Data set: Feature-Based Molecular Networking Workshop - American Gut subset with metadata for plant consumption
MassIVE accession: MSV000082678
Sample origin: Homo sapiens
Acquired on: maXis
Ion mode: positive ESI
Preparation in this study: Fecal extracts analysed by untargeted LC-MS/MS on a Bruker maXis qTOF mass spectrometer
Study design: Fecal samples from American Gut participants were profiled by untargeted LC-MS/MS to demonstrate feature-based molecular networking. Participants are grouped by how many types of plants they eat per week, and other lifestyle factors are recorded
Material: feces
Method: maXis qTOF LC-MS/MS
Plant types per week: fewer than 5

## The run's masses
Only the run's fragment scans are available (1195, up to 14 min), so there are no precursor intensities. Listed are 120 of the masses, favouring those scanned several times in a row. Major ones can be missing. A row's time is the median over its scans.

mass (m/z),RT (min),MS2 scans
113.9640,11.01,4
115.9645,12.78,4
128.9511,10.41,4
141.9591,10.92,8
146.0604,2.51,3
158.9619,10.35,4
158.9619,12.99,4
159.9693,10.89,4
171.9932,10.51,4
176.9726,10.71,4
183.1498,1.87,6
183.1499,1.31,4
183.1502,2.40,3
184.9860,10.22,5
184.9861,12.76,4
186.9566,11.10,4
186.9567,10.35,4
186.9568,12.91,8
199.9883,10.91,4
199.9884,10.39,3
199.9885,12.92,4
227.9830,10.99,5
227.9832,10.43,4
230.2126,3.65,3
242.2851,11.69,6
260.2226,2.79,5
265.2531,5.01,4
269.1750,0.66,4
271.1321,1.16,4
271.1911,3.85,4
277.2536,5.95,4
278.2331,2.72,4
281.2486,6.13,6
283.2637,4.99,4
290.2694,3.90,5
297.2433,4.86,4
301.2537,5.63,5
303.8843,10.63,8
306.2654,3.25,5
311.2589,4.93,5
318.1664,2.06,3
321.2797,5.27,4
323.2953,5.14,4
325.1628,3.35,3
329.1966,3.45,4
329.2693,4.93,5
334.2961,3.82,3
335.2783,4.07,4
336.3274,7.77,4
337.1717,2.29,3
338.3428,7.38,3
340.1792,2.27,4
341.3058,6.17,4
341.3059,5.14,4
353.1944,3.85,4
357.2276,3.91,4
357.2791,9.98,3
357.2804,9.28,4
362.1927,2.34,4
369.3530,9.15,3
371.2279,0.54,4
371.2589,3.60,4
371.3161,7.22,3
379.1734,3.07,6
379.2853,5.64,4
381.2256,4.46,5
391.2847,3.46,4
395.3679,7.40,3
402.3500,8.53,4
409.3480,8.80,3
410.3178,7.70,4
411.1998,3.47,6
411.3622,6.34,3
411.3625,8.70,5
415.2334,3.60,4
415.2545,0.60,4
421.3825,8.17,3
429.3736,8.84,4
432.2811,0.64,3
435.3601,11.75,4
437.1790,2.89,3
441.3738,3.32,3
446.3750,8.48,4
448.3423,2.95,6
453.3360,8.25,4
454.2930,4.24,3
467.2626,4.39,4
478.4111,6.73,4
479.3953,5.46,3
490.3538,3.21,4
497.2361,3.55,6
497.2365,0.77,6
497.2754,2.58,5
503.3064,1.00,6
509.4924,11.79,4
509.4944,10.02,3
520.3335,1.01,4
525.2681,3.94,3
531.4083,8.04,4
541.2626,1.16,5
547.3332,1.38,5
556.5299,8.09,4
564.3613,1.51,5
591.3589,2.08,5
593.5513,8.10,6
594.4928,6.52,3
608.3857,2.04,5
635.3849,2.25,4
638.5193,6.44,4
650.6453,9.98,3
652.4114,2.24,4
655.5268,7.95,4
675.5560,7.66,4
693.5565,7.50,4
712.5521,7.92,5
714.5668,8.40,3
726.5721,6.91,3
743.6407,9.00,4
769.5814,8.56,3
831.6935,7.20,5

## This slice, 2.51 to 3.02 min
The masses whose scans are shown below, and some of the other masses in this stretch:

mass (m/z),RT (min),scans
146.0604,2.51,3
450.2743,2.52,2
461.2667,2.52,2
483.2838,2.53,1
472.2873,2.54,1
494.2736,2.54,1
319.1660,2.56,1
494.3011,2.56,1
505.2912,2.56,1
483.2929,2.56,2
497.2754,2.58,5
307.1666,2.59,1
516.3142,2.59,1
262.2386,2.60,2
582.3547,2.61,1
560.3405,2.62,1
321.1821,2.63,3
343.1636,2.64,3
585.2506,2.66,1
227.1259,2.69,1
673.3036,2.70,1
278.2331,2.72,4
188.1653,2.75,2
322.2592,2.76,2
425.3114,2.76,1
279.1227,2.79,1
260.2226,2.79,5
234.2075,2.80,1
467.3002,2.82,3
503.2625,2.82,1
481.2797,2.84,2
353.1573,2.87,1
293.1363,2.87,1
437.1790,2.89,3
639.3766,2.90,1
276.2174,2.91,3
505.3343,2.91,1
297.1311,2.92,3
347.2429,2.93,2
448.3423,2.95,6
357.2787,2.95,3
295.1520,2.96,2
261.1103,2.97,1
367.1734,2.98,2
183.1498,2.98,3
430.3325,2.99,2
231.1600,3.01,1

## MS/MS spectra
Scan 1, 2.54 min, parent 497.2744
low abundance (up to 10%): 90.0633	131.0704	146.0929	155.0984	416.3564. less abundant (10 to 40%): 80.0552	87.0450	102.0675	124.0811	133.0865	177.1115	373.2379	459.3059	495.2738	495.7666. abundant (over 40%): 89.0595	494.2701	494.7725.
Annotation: Best ion formula, uncertain: C26H41O9+. Some main peaks are unassigned, so the spectrum may be mixed.

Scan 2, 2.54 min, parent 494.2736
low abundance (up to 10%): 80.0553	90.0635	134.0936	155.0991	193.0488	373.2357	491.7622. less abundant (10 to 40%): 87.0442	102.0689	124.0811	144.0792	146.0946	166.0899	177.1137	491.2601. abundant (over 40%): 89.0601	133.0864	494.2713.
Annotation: By mass alone: 89.0601 C4H9O2+, 87.0442 C4H7O2+.

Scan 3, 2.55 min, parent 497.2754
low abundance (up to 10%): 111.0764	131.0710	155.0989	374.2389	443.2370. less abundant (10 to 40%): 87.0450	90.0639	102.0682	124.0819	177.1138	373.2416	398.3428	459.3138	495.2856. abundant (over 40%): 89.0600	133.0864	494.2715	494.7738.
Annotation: Best ion formula, uncertain: C26H41O9+. This scan alone may not settle the call.

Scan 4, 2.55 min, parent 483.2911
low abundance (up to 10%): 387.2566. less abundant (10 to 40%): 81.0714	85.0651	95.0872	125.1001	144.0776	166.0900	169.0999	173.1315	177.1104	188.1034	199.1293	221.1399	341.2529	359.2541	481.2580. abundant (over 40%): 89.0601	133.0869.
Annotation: By mass alone: 133.0869 C6H13O3+, 89.0601 C4H9O2+.

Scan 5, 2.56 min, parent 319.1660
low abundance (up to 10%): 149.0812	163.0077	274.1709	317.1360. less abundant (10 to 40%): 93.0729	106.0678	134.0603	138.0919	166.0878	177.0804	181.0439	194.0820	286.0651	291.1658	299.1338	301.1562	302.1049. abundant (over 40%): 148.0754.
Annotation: Likely formula C17H22N2O4 ([M+H]+, ion C17H23N2O4+). (p = 0.84).
Peak assignments: 301.1562 C17H21N2O3+ (loss of H2O) | 194.0820 C10H12NO3+ | 166.0878 C9H12NO2+ | 148.0754 C9H10NO+ | 138.0919 C8H12NO+ | 134.0603 C8H8NO+

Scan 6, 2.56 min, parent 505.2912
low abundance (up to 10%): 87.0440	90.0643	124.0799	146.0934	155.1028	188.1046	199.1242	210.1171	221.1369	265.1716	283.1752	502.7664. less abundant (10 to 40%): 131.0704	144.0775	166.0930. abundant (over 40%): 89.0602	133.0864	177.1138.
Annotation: By mass alone: 89.0602 C4H9O2+, 87.0440 C4H7O2+.

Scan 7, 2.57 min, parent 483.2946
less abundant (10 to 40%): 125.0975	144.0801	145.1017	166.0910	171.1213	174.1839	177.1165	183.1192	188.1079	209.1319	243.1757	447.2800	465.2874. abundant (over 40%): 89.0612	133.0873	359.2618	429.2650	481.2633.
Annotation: Mass differences fit 3 H2O to 429.2650. By mass alone: 145.1017 C11H13+, 125.0975 C8H13O+.

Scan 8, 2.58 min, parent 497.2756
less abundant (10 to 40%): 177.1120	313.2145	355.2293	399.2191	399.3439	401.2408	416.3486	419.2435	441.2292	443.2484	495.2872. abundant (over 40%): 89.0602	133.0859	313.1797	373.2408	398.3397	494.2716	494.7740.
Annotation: Best ion formula, uncertain: C26H41O9+. This scan alone may not settle the call.

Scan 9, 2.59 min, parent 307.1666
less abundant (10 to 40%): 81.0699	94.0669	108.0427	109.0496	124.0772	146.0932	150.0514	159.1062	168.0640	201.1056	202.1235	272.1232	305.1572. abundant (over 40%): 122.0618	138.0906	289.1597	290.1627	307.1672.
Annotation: Best ion formula, uncertain: C16H23N2O4+. This spectrum alone may not be enough to confirm it.

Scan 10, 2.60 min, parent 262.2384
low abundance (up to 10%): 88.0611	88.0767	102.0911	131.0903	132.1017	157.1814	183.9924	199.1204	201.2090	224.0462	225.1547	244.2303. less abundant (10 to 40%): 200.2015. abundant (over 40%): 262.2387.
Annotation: Tentatively 2-[2-(2-hydroxyethoxy)ethyl-octylamino]ethanol, CCCCCCCCN(CCO)CCOCCO (C14H31NO3, [M+H]+). (p = 0.68).
Ranked candidates for C14H31NO3 [M+H]+: 2-[2-(2-hydroxyethoxy)ethyl-octylamino]ethanol, CCCCCCCCN(CCO)CCOCCO (68%) | not listed (32%)
Peak assignments: 262.2387 C14H32NO3+ (precursor) | 200.2015 C12H26NO+ (loss of C2H6O2) | 132.1017 C6H14NO2+ | 102.0911 C5H12NO+ | 88.0767 C4H10NO+

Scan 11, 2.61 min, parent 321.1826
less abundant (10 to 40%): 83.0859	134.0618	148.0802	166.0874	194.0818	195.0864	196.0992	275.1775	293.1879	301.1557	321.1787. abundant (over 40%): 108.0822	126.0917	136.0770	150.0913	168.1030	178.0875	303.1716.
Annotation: Likely formula C17H24N2O4 ([M+H]+, ion C17H25N2O4+). This scan alone may not settle the call. (p = 0.85).
Peak assignments: 321.1787 C17H25N2O4+ (precursor) | 303.1716 C17H23N2O3+ (loss of H2O) | 293.1879 C16H25N2O3+ (loss of CO) | 275.1775 C16H23N2O2+ (loss of CH2O2) | 194.0818 C10H12NO3+ | 178.0875 C10H12NO2+ | 168.1030 C9H14NO2+ | 166.0874 C9H12NO2+ | 150.0913 C9H12NO+ | 136.0770 C8H10NO+ | 126.0917 C7H12NO+ | 108.0822 C7H10N+ | 83.0859 C6H11+

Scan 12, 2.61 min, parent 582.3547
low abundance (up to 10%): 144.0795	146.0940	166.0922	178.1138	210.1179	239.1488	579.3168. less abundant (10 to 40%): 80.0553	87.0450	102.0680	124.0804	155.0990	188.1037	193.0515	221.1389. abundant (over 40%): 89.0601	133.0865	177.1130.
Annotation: By mass alone: 89.0601 C4H9O2+, 87.0450 C4H7O2+.

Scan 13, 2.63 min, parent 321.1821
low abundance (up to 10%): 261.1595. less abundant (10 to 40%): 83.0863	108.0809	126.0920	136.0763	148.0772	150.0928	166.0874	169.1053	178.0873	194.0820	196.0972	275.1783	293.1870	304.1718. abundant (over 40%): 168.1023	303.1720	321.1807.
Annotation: Likely formula C17H24N2O4 ([M+H]+, ion C17H25N2O4+). (p = 0.89).
Peak assignments: 321.1807 C17H25N2O4+ (precursor) | 303.1720 C17H23N2O3+ (loss of H2O) | 293.1870 C16H25N2O3+ (loss of CO) | 261.1595 C15H21N2O2+ (loss of C2H4O2) | 196.0972 C10H14NO3+ | 194.0820 C10H12NO3+ | 178.0873 C10H12NO2+ | 168.1023 C9H14NO2+ | 166.0874 C9H12NO2+ | 150.0928 C9H12NO+ | 148.0772 C9H10NO+ | 136.0763 C8H10NO+ | 126.0920 C7H12NO+ | 108.0809 C7H10N+ | 83.0863 C6H11+

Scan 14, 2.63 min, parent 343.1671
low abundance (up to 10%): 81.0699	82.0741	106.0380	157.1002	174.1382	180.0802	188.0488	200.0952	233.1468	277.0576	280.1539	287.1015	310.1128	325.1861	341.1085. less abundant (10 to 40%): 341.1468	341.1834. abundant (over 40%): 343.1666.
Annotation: Elutes with scan 11, and the two masses fit one molecule, C17H24N2O4, as [M+H]+ there and [M+Na]+ here. From this scan alone: By mass alone: 81.0699 C6H9+.

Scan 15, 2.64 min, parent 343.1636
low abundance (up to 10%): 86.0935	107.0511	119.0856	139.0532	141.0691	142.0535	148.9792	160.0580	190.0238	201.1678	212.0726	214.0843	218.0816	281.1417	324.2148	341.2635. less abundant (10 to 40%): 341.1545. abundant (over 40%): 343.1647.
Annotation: Comes out with scan 11, and together they fit one molecule, C17H24N2O4, as [M+H]+ there and [M+Na]+ here. So this ion is probably C17H24N2NaO4+.

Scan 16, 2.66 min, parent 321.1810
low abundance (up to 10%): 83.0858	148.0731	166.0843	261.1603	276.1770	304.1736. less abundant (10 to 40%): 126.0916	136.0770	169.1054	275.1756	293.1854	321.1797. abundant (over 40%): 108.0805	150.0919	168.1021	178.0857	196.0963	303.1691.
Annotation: Likely formula C17H24N2O4 ([M+H]+, ion C17H25N2O4+). (p = 0.91).
Peak assignments: 321.1797 C17H25N2O4+ (precursor) | 303.1691 C17H23N2O3+ (loss of H2O) | 293.1854 C16H25N2O3+ (loss of CO) | 275.1756 C16H23N2O2+ (loss of CH2O2) | 261.1603 C15H21N2O2+ (loss of C2H4O2) | 196.0963 C10H14NO3+ | 178.0857 C10H12NO2+ | 168.1021 C9H14NO2+ | 150.0919 C9H12NO+ | 136.0770 C8H10NO+ | 126.0916 C7H12NO+ | 108.0805 C7H10N+ | 83.0858 C6H11+

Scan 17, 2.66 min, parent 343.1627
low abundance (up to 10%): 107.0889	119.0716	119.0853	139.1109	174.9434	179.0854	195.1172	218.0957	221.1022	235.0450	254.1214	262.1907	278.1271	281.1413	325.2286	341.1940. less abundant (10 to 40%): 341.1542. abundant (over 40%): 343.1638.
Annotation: Comes out with scan 11, and the two masses fit one molecule, C17H24N2O4, as [M+H]+ there and [M+Na]+ here. So this ion is probably C17H24N2NaO4+.

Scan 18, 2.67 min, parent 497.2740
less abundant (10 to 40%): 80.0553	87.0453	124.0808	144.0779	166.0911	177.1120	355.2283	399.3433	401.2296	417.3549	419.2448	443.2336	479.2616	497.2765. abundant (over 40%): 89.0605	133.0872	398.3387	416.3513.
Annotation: Best ion formula, uncertain: C26H41O9+. This scan alone may not settle the call. Some main peaks are unassigned, so the spectrum may be mixed.

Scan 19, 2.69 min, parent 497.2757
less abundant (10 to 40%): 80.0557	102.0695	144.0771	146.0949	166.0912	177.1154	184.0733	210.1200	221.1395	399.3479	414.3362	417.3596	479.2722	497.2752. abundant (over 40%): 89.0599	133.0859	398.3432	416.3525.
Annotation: Best ion formula, uncertain: C26H41O9+. Some main peaks are unassigned, so the spectrum may be mixed.

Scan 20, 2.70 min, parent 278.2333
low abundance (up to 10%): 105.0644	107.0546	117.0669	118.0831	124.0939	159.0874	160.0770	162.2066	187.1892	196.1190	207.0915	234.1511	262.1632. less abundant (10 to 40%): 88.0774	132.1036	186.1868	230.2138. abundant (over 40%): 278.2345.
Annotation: Best ion formula, uncertain: C14H32NO4+.

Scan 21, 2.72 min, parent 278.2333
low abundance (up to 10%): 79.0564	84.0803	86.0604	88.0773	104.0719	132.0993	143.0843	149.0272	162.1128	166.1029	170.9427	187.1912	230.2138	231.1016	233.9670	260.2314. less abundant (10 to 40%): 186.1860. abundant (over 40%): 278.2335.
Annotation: Best ion formula, uncertain: C14H32NO4+. (p = 0.59).
Peak assignments: 278.2335 C14H32NO4+ (precursor) | 186.1860 C11H24NO+ (loss of C3H8O3) | 162.1128 C7H16NO3+ | 104.0719 C4H10NO2+ | 86.0604 C4H8NO+ | 84.0803 C5H10N+

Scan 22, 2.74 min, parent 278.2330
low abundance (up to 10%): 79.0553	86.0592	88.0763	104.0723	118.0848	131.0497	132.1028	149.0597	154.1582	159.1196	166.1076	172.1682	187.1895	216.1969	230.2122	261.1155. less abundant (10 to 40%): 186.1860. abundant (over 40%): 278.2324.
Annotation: Likely formula C14H31NO4 ([M+H]+, ion C14H32NO4+). (p = 0.72).
Ranked candidates for C14H31NO4 [M+H]+: 3-[2,3-dihydroxypropyl(octyl)amino]propane-1,2-diol, CCCCCCCCN(CC(O)CO)CC(O)CO (22%) | CCCCCCCC[N+]([O-])(CCO)CCOCCO (in silico) (14%) | not listed (64%)
Peak assignments: 278.2324 C14H32NO4+ (precursor) | 230.2122 C13H28NO2+ (loss of CH4O2) | 186.1860 C11H24NO+ (loss of C3H8O3) | 166.1076 C6H16NO4+ | 132.1028 C6H14NO2+ | 88.0763 C4H10NO+ | 86.0592 C4H8NO+ | 79.0553 C6H7+

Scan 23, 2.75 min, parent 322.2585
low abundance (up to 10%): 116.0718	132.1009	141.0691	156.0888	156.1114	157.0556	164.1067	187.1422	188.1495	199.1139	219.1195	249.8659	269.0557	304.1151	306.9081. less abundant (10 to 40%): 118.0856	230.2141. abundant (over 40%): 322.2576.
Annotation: By mass alone: 118.0856 C5H12NO2+, 116.0718 C5H10NO2+.

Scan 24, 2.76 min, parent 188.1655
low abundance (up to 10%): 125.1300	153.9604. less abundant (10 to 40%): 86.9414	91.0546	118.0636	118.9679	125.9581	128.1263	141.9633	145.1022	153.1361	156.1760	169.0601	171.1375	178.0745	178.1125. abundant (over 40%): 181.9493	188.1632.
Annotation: By mass alone: 156.1760 C10H22N+.

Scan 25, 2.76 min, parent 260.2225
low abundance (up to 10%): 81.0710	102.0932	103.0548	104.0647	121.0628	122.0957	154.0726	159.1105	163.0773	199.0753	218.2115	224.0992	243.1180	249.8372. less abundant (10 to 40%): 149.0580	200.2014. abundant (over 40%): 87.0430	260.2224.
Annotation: Best ion formula, uncertain: C14H30NO3+.

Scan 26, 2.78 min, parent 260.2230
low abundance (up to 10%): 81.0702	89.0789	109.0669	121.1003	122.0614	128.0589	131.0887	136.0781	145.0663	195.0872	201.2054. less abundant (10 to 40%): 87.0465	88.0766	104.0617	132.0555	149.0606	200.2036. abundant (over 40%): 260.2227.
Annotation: Best ion formula, uncertain: C14H30NO3+. This scan alone may not settle the call.

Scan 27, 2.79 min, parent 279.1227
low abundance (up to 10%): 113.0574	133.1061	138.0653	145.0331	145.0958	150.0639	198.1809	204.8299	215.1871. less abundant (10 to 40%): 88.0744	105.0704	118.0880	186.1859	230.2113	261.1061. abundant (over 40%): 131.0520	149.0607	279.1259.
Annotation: Best ion formula, uncertain: C15H19O5+.

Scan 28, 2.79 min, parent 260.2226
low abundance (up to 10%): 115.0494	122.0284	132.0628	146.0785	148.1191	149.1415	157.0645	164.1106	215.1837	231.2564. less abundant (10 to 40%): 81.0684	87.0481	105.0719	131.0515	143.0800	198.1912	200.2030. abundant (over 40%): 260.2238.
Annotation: Best ion formula, uncertain: C14H30NO3+.

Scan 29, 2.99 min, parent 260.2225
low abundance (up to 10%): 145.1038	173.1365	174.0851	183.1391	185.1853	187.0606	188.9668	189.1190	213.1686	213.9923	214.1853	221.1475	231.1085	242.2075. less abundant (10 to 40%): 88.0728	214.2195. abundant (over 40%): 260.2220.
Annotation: Best ion formula, uncertain: C14H30NO3+.

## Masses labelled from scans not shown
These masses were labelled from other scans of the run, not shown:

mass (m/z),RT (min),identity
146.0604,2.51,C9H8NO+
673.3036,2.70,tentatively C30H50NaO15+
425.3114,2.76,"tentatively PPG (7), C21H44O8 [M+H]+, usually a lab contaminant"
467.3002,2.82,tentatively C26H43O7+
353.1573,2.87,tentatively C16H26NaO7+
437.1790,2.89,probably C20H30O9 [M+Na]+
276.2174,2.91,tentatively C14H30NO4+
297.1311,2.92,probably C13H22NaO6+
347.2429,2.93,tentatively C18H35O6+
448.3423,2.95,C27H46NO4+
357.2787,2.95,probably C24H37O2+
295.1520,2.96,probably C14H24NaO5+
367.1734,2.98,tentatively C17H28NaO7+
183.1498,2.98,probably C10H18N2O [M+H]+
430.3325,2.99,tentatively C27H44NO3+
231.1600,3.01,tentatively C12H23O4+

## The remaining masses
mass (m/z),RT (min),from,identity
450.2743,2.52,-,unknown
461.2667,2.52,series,"probably a PEG-type polymer or detergent, one of a series 44.026 Da apart in neutral mass"
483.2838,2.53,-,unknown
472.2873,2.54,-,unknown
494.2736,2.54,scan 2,unknown
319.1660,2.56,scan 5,probably C17H22N2O4 [M+H]+
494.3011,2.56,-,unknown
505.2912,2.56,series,"probably a PEG-type polymer or detergent, one of a series 44.026 Da apart in neutral mass"
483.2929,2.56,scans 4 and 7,unknown
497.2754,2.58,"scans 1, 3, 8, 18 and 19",tentatively C26H41O9+ (the spectrum may be mixed)
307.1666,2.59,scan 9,tentatively C16H23N2O4+
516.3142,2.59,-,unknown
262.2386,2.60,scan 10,"tentatively 2-[2-(2-hydroxyethoxy)ethyl-octylamino]ethanol, C14H31NO3 [M+H]+, usually a lab contaminant"
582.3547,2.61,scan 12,unknown
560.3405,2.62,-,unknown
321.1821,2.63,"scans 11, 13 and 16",probably C17H24N2O4 [M+H]+
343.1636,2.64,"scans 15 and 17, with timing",probably [M+Na]+ of the molecule that gives 321.1821 (C17H24N2O4)
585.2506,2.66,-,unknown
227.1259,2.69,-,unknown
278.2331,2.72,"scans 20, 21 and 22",probably C14H31NO4 [M+H]+
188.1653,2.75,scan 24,unknown
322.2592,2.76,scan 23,unknown
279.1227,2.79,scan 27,tentatively C15H19O5+
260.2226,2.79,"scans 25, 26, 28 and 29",tentatively C14H30NO3+
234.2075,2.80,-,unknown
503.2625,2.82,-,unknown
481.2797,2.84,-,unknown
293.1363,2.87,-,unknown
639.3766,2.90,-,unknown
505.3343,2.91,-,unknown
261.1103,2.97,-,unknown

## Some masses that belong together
- At 2.63 min, 2 masses probably come from one molecule, C17H24N2O4: 321.1821 [M+H]+ and 343.1636 [M+Na]+.